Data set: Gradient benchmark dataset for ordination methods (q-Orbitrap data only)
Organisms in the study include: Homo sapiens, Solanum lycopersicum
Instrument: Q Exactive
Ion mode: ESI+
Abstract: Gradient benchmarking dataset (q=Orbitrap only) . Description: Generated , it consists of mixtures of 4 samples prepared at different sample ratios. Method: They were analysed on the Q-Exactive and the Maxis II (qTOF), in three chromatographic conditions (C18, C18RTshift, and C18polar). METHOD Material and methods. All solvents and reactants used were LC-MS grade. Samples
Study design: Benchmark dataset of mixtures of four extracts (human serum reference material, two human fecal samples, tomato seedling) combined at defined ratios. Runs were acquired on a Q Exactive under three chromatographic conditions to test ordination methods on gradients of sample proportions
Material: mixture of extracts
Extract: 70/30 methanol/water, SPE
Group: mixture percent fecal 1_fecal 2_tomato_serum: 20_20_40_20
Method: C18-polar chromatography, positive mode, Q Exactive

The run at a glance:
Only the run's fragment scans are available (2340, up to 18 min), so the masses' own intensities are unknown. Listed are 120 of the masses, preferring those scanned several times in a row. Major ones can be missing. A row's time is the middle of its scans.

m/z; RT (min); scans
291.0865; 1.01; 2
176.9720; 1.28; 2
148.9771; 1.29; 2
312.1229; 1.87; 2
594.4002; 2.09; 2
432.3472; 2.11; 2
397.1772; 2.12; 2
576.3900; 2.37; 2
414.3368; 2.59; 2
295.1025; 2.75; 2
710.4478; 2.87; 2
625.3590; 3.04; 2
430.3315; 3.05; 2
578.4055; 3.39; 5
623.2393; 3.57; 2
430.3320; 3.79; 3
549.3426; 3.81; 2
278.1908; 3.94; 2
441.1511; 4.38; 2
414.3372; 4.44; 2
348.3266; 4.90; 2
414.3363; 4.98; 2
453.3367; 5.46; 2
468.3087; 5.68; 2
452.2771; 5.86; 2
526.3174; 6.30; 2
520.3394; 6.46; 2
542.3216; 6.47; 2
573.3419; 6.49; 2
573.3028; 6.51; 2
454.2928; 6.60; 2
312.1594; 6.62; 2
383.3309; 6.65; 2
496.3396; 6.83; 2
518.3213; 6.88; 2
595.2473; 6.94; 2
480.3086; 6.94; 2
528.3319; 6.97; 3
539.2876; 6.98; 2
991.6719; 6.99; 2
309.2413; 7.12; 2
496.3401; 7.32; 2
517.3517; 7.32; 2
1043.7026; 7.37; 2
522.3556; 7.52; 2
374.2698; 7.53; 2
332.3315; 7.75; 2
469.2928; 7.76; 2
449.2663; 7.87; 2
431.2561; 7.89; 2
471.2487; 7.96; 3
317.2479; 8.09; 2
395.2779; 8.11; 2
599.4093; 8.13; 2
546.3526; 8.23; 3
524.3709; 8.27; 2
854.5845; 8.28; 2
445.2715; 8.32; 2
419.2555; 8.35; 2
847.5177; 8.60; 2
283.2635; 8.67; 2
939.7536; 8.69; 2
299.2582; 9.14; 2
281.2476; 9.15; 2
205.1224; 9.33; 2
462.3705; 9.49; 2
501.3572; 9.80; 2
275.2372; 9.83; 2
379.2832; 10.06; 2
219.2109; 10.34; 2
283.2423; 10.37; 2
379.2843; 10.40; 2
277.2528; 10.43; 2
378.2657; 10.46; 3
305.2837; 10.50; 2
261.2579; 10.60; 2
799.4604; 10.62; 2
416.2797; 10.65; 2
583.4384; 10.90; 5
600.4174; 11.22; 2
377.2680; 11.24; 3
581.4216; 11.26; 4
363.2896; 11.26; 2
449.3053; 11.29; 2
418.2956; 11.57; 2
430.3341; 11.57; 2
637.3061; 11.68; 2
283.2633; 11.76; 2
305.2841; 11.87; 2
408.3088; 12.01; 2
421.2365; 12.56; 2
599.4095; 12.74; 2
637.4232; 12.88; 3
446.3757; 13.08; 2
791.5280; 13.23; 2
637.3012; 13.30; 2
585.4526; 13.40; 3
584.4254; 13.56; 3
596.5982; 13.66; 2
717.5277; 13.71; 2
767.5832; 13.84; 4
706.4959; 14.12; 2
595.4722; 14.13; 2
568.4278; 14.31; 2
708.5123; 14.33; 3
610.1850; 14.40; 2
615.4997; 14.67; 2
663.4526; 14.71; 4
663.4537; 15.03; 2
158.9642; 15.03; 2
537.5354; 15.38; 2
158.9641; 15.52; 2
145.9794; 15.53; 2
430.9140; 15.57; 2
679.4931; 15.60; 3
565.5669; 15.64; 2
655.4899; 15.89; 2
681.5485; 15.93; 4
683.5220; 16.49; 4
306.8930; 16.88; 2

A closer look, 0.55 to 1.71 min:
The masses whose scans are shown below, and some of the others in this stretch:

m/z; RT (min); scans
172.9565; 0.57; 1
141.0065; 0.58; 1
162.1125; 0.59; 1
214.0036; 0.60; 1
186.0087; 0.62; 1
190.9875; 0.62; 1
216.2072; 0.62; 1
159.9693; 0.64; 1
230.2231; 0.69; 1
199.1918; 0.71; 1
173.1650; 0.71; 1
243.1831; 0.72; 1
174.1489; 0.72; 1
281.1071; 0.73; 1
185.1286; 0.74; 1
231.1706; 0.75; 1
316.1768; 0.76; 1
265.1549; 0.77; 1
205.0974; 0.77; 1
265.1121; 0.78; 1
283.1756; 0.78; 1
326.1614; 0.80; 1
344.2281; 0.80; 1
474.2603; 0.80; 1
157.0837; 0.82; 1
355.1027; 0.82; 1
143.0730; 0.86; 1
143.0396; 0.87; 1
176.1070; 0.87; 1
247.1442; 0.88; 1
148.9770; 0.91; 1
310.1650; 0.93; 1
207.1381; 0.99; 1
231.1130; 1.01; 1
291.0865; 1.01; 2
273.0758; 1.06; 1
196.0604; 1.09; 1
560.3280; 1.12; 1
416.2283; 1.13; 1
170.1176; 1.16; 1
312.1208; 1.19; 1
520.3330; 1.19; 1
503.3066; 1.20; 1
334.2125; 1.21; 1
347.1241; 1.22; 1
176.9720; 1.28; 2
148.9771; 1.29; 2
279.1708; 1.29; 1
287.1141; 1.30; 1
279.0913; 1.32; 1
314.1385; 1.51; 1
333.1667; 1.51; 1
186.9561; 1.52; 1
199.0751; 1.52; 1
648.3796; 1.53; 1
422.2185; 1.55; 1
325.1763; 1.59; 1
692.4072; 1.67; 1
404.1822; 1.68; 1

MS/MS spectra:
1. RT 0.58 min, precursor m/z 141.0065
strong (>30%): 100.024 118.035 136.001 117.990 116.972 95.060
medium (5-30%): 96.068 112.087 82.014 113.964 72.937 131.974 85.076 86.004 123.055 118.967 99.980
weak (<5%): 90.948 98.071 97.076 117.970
Reads as magnesium adduct ion (MgC4H6N2Cl+).

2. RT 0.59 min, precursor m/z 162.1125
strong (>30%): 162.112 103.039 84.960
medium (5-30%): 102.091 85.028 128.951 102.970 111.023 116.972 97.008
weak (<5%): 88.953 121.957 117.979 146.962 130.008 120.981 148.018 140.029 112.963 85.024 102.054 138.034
Mass differences fit C3H9N to 103.039, C2H4O2 to 102.091. Peaks explained: 103.039 C4H7O3+, 102.091 C5H12NO+, 85.028 C4H5O2+. Composition C7H16NO3+; not identified further.

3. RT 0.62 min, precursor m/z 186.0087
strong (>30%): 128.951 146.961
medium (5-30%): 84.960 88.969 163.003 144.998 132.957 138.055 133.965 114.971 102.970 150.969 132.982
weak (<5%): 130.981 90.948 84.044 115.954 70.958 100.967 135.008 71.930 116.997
Reads as inorganic or metal-containing ion.

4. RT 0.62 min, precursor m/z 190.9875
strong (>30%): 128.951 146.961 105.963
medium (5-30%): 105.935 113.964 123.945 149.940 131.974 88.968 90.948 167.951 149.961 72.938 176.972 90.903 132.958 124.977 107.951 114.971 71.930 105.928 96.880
Reads as inorganic or metal-containing ion.

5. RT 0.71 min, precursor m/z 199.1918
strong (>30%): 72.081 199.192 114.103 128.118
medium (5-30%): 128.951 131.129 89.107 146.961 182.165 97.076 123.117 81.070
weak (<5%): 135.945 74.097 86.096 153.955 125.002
Mass differences fit C5H8 to 131.129. Tentatively 1-(4-aminobutyl)-2-(3-methylbut-2-enyl)guanidine, CC(C)=CCNC(=N)NCCCCN (C10H22N4, [M+H]+).
Ranked candidates for C10H22N4 [M+H]+:
  1-(4-aminobutyl)-2-(3-methylbut-2-enyl)guanidine, CC(C)=CCNC(=N)NCCCCN: 51%
  C=CC(C)(C)NC(=N)NCCCCN (in silico): 4%
  none of these: 45%

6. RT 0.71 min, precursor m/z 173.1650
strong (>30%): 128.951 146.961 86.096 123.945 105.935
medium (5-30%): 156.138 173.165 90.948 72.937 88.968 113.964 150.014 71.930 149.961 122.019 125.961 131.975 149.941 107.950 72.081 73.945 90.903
Mass differences fit NH3 to 156.138. Ion formula probably C9H21N2O+. This ion alone may not settle the call. Some main peaks are unassigned, so the spectrum may be mixed.

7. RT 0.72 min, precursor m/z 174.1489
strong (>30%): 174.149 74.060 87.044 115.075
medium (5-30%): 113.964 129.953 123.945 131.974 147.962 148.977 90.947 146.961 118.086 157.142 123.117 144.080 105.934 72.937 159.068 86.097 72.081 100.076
Mass differences fit C4H8 to 118.086, C3H9N to 115.075. Peaks explained: 118.086 C5H12NO2+, 115.075 C6H11O2+, 87.044 C4H7O2+, 86.097 C5H12N+, 74.060 C3H8NO+, 72.081 C4H10N+. Tentatively CC1(C)CC(O)CC(C)(C)N1O (C9H19NO2, [M+H]+).
Ranked candidates for C9H19NO2 [M+H]+:
  CC1(C)CC(O)CC(C)(C)N1O: 68%
  none of these: 32%

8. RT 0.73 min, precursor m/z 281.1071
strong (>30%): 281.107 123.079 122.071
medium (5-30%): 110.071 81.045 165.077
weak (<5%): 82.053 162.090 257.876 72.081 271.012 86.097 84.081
Peaks explained: 122.071 C6H8N3+, 110.071 C5H8N3+. Tentatively Cc1ncc(Cn2c(C)c(CCO)sc2=O)c(N)n1 (C12H16N4O2S, [M+H]+).
Ranked candidates for C12H16N4O2S [M+H]+:
  Cc1ncc(Cn2c(C)c(CCO)sc2=O)c(N)n1: 64%
  none of these: 36%

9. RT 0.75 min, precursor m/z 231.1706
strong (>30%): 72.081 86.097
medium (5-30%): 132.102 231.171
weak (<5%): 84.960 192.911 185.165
C11H23N2O3+; most likely C11H22N2O3 as [M+H]+. No structure assigned.
Ranked candidates for C11H22N2O3 [M+H]+:
  Valylleucine, CC(C)CC(NC(=O)C(N)C(C)C)C(=O)O: 18%
  ValylIsoleucine, CCC(C)C(NC(=O)C(N)C(C)C)C(=O)O: 8%
  none of these: 74%

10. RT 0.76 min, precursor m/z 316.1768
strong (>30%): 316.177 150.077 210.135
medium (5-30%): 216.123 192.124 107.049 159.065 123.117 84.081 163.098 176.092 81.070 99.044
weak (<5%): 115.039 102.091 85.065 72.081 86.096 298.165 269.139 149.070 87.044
Low-mass fragments fit 159.065 C7H11O4+, 150.077 C6H8N5+, 123.117 C9H15+, 107.049 C7H7O+, 84.081 C5H10N+.

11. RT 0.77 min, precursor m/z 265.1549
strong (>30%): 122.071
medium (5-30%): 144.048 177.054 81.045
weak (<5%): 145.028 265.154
Composition C14H21N2O3+; not identified further. This scan alone may not settle the call.

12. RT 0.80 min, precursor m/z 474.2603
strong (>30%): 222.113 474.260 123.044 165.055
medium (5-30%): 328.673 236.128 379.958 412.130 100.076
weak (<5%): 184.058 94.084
Likely Di-dihydrocaffeoyl spermidine, O=C(CCc1ccc(O)c(O)c1)NCCCCNCCCNC(=O)CCc1ccc(O)c(O)c1 (C25H35N3O6, [M+H]+).
Ranked candidates for C25H35N3O6 [M+H]+:
  Di-dihydrocaffeoyl spermidine, O=C(CCc1ccc(O)c(O)c1)NCCCCNCCCNC(=O)CCc1ccc(O)c(O)c1: 81%
  NCCCCN(CCCNC(=O)CCc1ccc(O)c(O)c1)C(=O)CCc1ccc(O)c(O)c1: 6%
  NCCCNCCCCN(C(=O)CCc1ccc(O)c(O)c1)C(=O)CCc1ccc(O)c(O)c1: 3%
  NCCCN(CCCCNC(=O)CCc1ccc(O)c(O)c1)C(=O)CCc1ccc(O)c(O)c1: 3%
  none of these: 7%

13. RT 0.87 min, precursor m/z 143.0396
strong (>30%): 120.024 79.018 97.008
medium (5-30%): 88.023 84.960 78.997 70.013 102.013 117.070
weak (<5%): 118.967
No confident match or formula.

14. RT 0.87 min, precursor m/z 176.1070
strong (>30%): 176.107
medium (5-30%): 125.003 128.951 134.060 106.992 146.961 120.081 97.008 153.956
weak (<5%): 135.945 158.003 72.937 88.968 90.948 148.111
Mass differences fit CO to 148.111, C3H6 to 134.060. Low-mass fragments fit 120.081 C8H10N+.

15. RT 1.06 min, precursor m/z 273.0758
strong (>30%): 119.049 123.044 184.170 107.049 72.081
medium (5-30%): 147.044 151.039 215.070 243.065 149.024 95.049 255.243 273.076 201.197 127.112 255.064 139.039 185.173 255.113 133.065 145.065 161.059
Mass differences fit CH2O to 243.065. C15H13O5+; most likely C15H12O5 as [M+H]+. No structure assigned.
Ranked candidates for C15H12O5 [M+H]+:
  BIDD:ER0071, O=C1c2c(O)cc(O)cc2OCC1c1ccc(O)cc1: 36%
  none of these: 64%

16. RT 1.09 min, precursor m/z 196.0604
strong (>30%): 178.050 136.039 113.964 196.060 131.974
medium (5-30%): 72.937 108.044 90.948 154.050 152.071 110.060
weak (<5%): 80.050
Mass differences fit H2O to 178.050, C2H4O2 to 136.039. Tentatively N-Acetyl Mesalazine, CC(=O)Nc1ccc(O)c(C(=O)O)c1 (C9H9NO4, [M+H]+).
Ranked candidates for C9H9NO4 [M+H]+:
  N-Acetyl Mesalazine, CC(=O)Nc1ccc(O)c(C(=O)O)c1: 53%
  none of these: 47%

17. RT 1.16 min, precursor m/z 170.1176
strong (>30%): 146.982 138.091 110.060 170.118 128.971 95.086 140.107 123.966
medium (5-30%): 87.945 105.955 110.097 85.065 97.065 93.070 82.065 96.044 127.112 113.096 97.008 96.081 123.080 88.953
Mass differences fit CH2O to 140.107, CH4O to 138.091, C2H4O2 to 110.097, C2H5NO2 to 95.086. Peaks explained: 138.091 C8H12NO+, 110.060 C6H8NO+, 95.086 C7H11+. Composition C9H16NO2+; not identified further.

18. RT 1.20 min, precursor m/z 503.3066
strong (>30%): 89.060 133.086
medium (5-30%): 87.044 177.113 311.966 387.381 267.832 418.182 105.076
Fragments: 133.086 C6H13O3+, 89.060 C4H9O2+, 87.044 C4H7O2+. Likely undecaethylene glycol, OCCOCCOCCOCCOCCOCCOCCOCCOCCOCCOCCO (C22H46O12, [M+H]+).
Ranked candidates for C22H46O12 [M+H]+:
  undecaethylene glycol, OCCOCCOCCOCCOCCOCCOCCOCCOCCOCCOCCO: 85%
  none of these: 15%

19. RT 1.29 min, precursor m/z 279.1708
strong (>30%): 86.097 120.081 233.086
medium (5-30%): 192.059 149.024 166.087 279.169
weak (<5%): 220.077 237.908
[M+H]+ of C15H22N2O3; probably H-Leu-Phe-OH, CC(C)CC(N)C(=O)NC(Cc1ccccc1)C(=O)O or a near isomer.
Ranked candidates for C15H22N2O3 [M+H]+:
  H-Leu-Phe-OH, CC(C)CC(N)C(=O)NC(Cc1ccccc1)C(=O)O: 43%
  H-Ile-Phe, CCC(C)C(N)C(=O)NC(Cc1ccccc1)C(=O)O: 6%
  none of these: 51%

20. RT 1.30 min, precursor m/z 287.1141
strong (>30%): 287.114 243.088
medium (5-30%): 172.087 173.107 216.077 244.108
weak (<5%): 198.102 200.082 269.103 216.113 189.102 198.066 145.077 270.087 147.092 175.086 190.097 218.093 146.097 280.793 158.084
Mass differences fit H2O to 269.103, HNCO to 244.108. Peaks explained: 243.088 C12H11N4O2+, 216.077 C11H10N3O2+, 173.107 C11H13N2+, 172.087 C10H10N3+. [M+H]+ of C14H14N4O3; a weak lead is 10-(2-hydroxyethyl)-7,8-dimethylbenzo[g]pteridine-2,4-dione, Cc1cc2nc3c(=O)[nH]c(=O)nc-3n(CCO)c2cc1C or something close to it.
Ranked candidates for C14H14N4O3 [M+H]+:
  10-(2-hydroxyethyl)-7,8-dimethylbenzo[g]pteridine-2,4-dione, Cc1cc2nc3c(=O)[nH]c(=O)nc-3n(CCO)c2cc1C: 45%
  none of these: 55%

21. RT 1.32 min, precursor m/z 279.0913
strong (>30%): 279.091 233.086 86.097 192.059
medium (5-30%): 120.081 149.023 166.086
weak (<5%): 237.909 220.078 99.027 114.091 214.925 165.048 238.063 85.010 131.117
Mass differences fit CH2O2 to 233.086. Fragments: 233.086 C11H13N4S+, 192.059 C9H10N3S+, 120.081 C8H10N+. C12H15N4O2S+; most likely C12H14N4O2S as [M+H]+. No structure assigned.

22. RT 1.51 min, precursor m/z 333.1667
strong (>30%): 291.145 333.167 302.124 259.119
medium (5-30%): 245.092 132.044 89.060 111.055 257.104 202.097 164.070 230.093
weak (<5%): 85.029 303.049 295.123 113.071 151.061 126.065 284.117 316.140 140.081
Mass differences fit CH5N to 302.124. Assigned ions: 302.124 C14H16N5O3+, 291.145 C14H19N4O3+. Ion formula probably C15H21N6O3+.

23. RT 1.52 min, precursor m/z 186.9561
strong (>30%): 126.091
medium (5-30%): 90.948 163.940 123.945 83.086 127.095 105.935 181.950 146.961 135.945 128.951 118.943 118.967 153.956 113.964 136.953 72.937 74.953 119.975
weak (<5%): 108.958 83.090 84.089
Reads as inorganic or metal-containing ion.

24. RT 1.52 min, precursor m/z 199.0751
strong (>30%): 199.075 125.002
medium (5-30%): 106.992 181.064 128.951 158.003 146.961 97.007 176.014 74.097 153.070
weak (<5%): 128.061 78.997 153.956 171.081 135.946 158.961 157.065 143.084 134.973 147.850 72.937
Mass differences fit H2O to 181.064, CH2O2 to 153.070. Peaks explained: 181.064 C13H9O+, 171.081 C12H11O+, 153.070 C12H9+. Ion formula probably C13H11O2+.

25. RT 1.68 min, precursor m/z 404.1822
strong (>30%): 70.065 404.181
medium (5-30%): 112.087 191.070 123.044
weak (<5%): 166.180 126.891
Low-mass fragments fit 123.044 C7H7O2+, 112.087 C5H10N3+, 70.065 C4H8N+. Formula candidates: C20H26N3O6+, score 0.67. If right, neutral C20H25N3O6, [M+H]+.

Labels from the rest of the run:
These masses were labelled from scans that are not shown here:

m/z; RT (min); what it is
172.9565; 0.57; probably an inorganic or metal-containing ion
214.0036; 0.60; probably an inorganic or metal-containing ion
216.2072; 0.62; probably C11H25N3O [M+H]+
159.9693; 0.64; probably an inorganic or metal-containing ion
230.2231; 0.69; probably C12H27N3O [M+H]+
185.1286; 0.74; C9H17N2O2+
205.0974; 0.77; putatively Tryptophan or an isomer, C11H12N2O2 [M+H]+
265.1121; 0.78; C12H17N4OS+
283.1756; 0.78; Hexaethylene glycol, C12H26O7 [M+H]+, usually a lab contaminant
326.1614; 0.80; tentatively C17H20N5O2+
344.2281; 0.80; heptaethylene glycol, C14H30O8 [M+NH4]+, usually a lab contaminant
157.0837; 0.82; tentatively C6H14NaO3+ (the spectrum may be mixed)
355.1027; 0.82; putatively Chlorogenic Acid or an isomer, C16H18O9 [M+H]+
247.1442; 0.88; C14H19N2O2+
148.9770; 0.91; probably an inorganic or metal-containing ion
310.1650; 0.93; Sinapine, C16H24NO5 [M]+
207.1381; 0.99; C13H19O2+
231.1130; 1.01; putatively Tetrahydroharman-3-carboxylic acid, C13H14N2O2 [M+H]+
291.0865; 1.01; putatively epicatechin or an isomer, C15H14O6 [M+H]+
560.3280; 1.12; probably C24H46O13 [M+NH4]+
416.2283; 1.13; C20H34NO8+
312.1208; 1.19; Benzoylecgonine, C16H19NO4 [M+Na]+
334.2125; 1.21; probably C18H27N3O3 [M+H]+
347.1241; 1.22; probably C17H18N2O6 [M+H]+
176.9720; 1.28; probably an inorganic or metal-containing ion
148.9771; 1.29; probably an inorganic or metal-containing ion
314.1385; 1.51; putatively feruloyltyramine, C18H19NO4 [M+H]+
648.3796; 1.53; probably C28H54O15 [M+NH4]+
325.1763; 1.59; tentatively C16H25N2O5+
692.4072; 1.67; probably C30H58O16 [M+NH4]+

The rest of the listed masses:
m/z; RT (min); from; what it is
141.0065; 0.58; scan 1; probably a magnesium adduct ion
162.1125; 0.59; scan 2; probably C7H16NO3+
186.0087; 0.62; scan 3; probably an inorganic or metal-containing ion
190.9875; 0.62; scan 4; probably an inorganic or metal-containing ion
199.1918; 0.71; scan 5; tentatively 1-(4-aminobutyl)-2-(3-methylbut-2-enyl)guanidine, C10H22N4 [M+H]+
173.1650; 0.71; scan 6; tentatively C9H21N2O+ (the spectrum may be mixed)
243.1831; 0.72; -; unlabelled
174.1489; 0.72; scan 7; tentatively CC1(C)CC(O)CC(C)(C)N1O, C9H19NO2 [M+H]+
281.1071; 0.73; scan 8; tentatively Cc1ncc(Cn2c(C)c(CCO)sc2=O)c(N)n1, C12H16N4O2S [M+H]+
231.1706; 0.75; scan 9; probably C11H22N2O3 [M+H]+
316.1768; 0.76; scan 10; unlabelled
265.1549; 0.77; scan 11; probably C14H21N2O3+
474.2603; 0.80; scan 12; likely Di-dihydrocaffeoyl spermidine, C25H35N3O6 [M+H]+
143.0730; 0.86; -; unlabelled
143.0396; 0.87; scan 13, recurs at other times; unlabelled (perhaps background, or a peak's tail)
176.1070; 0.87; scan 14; unlabelled
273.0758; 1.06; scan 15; probably C15H12O5 [M+H]+
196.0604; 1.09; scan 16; tentatively N-Acetyl Mesalazine, C9H9NO4 [M+H]+
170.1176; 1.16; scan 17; C9H16NO2+
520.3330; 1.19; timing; probably [M+NH4]+ of the molecule that gives 503.3066 (likely undecaethylene glycol), usually a lab contaminant
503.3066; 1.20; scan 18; likely undecaethylene glycol, C22H46O12 [M+H]+, usually a lab contaminant
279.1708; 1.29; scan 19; likely H-Leu-Phe-OH or an isomer, C15H22N2O3 [M+H]+
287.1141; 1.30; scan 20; tentatively 10-(2-hydroxyethyl)-7,8-dimethylbenzo[g]pteridine-2,4-dione or an isomer, C14H14N4O3 [M+H]+
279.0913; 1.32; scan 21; probably C12H14N4O2S [M+H]+
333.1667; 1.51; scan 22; tentatively C15H21N6O3+
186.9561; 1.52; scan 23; probably an inorganic or metal-containing ion
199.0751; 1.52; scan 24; tentatively C13H11O2+
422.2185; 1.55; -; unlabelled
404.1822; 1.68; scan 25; unlabelled

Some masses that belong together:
- At 1.20 min, 2 masses probably come from one molecule, likely undecaethylene glycol (C22H46O12), usually a lab contaminant: 503.3066 [M+H]+ and 520.3330 [M+NH4]+.